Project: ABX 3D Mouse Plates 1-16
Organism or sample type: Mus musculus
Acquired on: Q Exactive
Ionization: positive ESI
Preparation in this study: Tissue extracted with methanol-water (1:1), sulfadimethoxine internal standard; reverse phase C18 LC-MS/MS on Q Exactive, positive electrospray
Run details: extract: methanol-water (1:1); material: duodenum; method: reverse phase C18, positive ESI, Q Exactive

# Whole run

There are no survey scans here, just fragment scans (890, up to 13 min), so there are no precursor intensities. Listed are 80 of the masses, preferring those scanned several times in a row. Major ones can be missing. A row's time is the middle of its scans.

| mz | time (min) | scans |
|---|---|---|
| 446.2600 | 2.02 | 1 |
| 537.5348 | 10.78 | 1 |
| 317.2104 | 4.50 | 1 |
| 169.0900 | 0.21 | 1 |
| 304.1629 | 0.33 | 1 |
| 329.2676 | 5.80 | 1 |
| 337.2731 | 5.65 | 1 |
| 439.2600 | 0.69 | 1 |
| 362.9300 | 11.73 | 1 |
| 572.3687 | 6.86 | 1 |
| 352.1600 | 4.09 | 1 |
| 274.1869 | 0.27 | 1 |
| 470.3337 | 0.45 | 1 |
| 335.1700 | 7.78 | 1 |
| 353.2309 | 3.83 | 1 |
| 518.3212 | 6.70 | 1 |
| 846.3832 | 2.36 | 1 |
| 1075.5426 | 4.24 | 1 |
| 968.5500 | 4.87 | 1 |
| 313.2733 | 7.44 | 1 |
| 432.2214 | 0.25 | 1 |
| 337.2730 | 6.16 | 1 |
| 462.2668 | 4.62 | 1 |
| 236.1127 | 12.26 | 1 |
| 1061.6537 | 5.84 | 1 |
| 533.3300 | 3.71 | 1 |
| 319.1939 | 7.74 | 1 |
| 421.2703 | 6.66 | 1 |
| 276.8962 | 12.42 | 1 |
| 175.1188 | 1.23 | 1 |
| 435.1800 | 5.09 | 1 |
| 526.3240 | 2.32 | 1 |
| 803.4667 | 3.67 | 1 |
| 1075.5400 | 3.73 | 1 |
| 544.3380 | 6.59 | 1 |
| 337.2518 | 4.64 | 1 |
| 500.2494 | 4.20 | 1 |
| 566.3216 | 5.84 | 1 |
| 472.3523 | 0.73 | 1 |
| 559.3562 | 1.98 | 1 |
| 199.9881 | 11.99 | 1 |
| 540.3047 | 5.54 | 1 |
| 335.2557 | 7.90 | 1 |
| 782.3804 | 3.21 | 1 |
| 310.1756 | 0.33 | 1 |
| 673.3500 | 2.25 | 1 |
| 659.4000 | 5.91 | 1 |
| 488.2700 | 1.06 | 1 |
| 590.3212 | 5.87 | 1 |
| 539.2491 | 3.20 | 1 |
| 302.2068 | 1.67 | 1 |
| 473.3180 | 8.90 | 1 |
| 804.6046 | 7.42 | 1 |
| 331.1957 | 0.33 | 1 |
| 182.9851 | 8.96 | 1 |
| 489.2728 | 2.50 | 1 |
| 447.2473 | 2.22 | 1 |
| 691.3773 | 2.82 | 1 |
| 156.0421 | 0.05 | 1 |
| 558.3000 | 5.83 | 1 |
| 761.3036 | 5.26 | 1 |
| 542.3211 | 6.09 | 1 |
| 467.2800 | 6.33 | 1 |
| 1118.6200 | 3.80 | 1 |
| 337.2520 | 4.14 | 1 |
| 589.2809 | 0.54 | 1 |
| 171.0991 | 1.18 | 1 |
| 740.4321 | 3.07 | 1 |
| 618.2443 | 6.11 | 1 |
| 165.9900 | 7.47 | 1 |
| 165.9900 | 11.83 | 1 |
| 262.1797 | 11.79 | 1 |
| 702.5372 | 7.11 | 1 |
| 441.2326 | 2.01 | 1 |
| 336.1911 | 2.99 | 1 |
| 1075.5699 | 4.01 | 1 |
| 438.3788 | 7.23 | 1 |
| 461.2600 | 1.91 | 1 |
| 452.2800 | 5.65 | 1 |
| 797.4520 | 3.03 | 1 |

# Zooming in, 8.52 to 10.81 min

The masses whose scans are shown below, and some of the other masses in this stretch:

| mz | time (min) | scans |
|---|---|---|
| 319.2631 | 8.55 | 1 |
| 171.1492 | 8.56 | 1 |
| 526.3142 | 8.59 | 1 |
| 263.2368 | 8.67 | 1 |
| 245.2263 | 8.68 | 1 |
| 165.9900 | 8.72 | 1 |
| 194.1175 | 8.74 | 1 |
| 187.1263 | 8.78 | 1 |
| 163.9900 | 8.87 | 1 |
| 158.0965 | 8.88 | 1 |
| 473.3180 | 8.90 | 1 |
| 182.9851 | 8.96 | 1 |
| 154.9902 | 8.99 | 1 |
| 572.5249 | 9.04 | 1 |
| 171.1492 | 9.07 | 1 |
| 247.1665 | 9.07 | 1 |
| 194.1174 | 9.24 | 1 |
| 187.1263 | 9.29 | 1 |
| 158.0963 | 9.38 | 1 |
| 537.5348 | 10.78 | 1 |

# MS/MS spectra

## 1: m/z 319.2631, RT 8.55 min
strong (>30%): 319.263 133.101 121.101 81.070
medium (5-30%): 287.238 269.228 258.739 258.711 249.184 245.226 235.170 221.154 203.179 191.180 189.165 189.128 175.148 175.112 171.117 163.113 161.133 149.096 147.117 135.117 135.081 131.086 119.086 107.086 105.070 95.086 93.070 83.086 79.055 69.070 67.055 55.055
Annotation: Tentatively the lipid FA 20:3;O methyl ester (C21H36O3, [M+H-H2O]+).
Peak assignments:
  55.055 C4H7+
  67.055 C5H7+
  69.070 C5H9+
  79.055 C6H7+
  81.070 C6H9+
  83.086 C6H11+
  93.070 C7H9+
  95.086 C7H11+
  105.070 C8H9+
  107.086 C8H11+
  119.086 C9H11+
  121.101 C9H13+
  131.086 C10H11+
  133.101 C10H13+
  135.081 C9H11O+
  135.117 C10H15+
  147.117 C11H15+
  149.096 C10H13O+
  161.133 C12H17+
  171.117 C13H15+
  175.112 C12H15O+
  175.148 C13H19+
  189.128 C13H17O+
  191.180 C14H23+
  203.179 C15H23+
  221.154 C14H21O2+ (loss of C7H14)
  235.170 C15H23O2+ (loss of C6H12)
  245.226 C18H29+ (loss of C3H6O2)
  249.184 C16H25O2+ (loss of C5H10)
  287.238 C20H31O+ (loss of CH4O)
  319.263 C21H35O2+ precursor

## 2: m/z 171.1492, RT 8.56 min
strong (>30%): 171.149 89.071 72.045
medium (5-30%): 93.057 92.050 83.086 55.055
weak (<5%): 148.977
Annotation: Ion C9H19N2O+, likely [M+H]+ of C9H18N2O; structure open.
Structure candidates for C9H18N2O [M+H]+, most likely first:
  0.28 3-Cyclohexyl-1,1-dimethylurea, CN(C)C(=O)NC1CCCCC1
  0.72 something else
Peak assignments:
  55.055 C4H7+
  72.045 C3H6NO+ (loss of C6H13N)
  83.086 C6H11+ (loss of C3H8N2O)
  89.071 C3H9N2O+ (loss of C6H10)
  92.050 C6H6N+
  171.149 C9H19N2O+ precursor

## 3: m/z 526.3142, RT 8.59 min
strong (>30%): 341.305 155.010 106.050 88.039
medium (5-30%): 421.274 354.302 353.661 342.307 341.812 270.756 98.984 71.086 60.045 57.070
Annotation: Tentatively the lipid LPS 18:0 (C24H48NO9P, [M+H]+).
Peak assignments:
  57.070 C4H9+
  60.045 C2H6NO+
  71.086 C5H11+
  88.039 C3H6NO2+
  98.984 H4O4P+
  106.050 C3H8NO3+
  155.010 C3H8O5P+
  341.305 C21H41O3+

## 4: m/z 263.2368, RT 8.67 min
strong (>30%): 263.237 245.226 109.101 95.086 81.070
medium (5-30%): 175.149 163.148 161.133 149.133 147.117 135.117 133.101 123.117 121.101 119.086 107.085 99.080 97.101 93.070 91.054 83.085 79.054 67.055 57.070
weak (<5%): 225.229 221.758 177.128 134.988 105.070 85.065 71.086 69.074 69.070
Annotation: Composition C18H31O+; not identified further.
Peak assignments:
  57.070 C4H9+
  67.055 C5H7+
  69.070 C5H9+
  71.086 C5H11+
  79.054 C6H7+
  81.070 C6H9+
  83.085 C6H11+
  85.065 C5H9O+
  91.054 C7H7+
  93.070 C7H9+
  95.086 C7H11+
  97.101 C7H13+
  99.080 C6H11O+
  105.070 C8H9+
  107.085 C8H11+
  109.101 C8H13+
  119.086 C9H11+
  121.101 C9H13+
  123.117 C9H15+
  133.101 C10H13+
  135.117 C10H15+
  147.117 C11H15+
  149.133 C11H17+
  161.133 C12H17+
  163.148 C12H19+
  175.149 C13H19+ (loss of C5H12O)
  177.128 C12H17O+ (loss of C6H14)
  245.226 C18H29+ (loss of H2O)
  263.237 C18H31O+ precursor

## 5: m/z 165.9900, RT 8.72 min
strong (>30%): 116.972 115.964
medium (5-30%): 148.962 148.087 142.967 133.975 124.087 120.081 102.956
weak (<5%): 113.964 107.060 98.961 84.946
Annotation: Likely inorganic or metal-containing ion.

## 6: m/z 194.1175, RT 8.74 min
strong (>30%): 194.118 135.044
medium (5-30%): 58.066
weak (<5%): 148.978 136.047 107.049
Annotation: Tentatively (4-carboxyphenyl)methyl-trimethylazanium, C[N+](C)(C)Cc1ccc(C(=O)O)cc1 (C11H16NO2, [M]+).
Structure candidates for C11H16NO2 [M]+, most likely first:
  0.58 (4-carboxyphenyl)methyl-trimethylazanium, C[N+](C)(C)Cc1ccc(C(=O)O)cc1
  0.06 (3-carboxyphenyl)methyl-trimethylazanium, C[N+](C)(C)Cc1cccc(C(=O)O)c1
  0.36 something else
Peak assignments:
  58.066 C3H8N+
  135.044 C8H7O2+ (loss of C3H9N)
  194.118 C11H16NO2+ precursor

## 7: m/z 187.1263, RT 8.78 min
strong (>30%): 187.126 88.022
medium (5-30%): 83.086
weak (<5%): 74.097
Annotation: Tentatively 3-cyclohexyl-1,1-dimethylthiourea, CN(C)C(=S)NC1CCCCC1 (C9H18N2S, [M+H]+).
Structure candidates for C9H18N2S [M+H]+, most likely first:
  0.62 3-cyclohexyl-1,1-dimethylthiourea, CN(C)C(=S)NC1CCCCC1
  0.38 something else
Peak assignments:
  74.097 C4H12N+
  83.086 C6H11+
  88.022 C3H6NS+ (loss of C6H13N)
  187.126 C9H19N2S+ precursor

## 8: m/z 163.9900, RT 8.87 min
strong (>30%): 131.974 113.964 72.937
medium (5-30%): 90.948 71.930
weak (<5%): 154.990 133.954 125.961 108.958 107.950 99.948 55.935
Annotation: Likely inorganic or metal-containing ion.

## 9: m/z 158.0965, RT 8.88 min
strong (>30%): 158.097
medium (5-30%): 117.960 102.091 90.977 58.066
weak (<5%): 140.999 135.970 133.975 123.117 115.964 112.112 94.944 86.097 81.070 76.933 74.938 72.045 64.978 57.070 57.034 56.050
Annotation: Likely inorganic or metal-containing ion. This scan alone may not settle the call.

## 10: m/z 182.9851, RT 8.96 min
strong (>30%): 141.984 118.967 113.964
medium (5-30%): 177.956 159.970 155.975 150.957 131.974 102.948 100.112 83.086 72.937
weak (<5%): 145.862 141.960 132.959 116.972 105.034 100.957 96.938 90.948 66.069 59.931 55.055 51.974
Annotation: Likely inorganic or metal-containing ion.

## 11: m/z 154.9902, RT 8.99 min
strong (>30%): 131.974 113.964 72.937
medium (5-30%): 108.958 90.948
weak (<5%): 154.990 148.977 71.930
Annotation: Likely inorganic or metal-containing ion.

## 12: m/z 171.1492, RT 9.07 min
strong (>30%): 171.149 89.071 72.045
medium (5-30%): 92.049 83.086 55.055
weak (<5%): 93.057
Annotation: Ion C9H19N2O+, likely [M+H]+ of C9H18N2O; structure open.
Structure candidates for C9H18N2O [M+H]+, most likely first:
  0.28 3-Cyclohexyl-1,1-dimethylurea, CN(C)C(=O)NC1CCCCC1
  0.72 something else
Peak assignments:
  55.055 C4H7+
  72.045 C3H6NO+ (loss of C6H13N)
  83.086 C6H11+ (loss of C3H8N2O)
  89.071 C3H9N2O+ (loss of C6H10)
  92.049 C6H6N+
  171.149 C9H19N2O+ precursor

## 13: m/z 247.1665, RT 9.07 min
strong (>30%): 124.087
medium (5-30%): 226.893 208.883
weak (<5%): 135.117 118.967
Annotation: Composition C12H19N6+; not identified further. This scan alone may not settle the call.
Peak assignments:
  124.087 C6H10N3+

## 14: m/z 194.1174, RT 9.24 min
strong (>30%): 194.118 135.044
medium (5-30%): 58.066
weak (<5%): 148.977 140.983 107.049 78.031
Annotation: Tentatively (4-carboxyphenyl)methyl-trimethylazanium, C[N+](C)(C)Cc1ccc(C(=O)O)cc1 (C11H16NO2, [M]+).
Structure candidates for C11H16NO2 [M]+, most likely first:
  0.58 (4-carboxyphenyl)methyl-trimethylazanium, C[N+](C)(C)Cc1ccc(C(=O)O)cc1
  0.06 (3-carboxyphenyl)methyl-trimethylazanium, C[N+](C)(C)Cc1cccc(C(=O)O)c1
  0.36 something else
Peak assignments:
  58.066 C3H8N+
  135.044 C8H7O2+ (loss of C3H9N)
  194.118 C11H16NO2+ precursor

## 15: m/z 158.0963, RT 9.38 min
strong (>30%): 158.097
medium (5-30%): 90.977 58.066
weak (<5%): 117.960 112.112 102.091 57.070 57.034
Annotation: Small ions: 58.066 C3H8N+, 57.070 C4H9+.

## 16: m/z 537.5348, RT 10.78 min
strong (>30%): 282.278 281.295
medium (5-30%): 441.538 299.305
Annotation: Composition C34H69N2O2+; not identified further.

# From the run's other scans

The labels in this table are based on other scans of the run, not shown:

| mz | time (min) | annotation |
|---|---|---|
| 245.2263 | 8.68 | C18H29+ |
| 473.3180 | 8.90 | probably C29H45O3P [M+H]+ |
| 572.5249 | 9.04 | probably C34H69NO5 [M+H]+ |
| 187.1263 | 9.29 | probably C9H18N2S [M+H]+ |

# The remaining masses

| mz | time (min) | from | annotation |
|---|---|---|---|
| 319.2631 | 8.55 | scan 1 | tentatively FA 20:3;O methyl ester, C21H36O3 [M+H-H2O]+ |
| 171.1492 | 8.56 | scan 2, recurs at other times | probably C9H18N2O [M+H]+ (perhaps background, or a peak's tail) |
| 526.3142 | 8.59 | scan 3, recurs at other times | tentatively LPS 18:0, C24H48NO9P [M+H]+ (perhaps background, or a peak's tail) |
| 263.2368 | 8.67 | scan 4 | C18H31O+ |
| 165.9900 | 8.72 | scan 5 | probably an inorganic or metal-containing ion |
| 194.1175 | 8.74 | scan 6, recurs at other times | tentatively (4-carboxyphenyl)methyl-trimethylazanium, C11H16NO2 [M]+, usually a lab contaminant (perhaps background, or a peak's tail) |
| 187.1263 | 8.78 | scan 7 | tentatively 3-cyclohexyl-1,1-dimethylthiourea, C9H18N2S [M+H]+ |
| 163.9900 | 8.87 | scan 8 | probably an inorganic or metal-containing ion |
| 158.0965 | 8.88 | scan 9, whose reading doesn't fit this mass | unknown |
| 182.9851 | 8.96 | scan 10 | probably an inorganic or metal-containing ion |
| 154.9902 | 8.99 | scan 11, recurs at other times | probably an inorganic or metal-containing ion (perhaps background, or a peak's tail) |
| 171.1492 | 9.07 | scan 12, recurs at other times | probably C9H18N2O [M+H]+ (perhaps background, or a peak's tail) |
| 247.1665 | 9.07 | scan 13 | probably C12H19N6+ |
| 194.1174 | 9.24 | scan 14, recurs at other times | tentatively (4-carboxyphenyl)methyl-trimethylazanium, C11H16NO2 [M]+, usually a lab contaminant (perhaps background, or a peak's tail) |
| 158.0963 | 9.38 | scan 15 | unknown |
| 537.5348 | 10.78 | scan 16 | probably C34H69N2O2+ |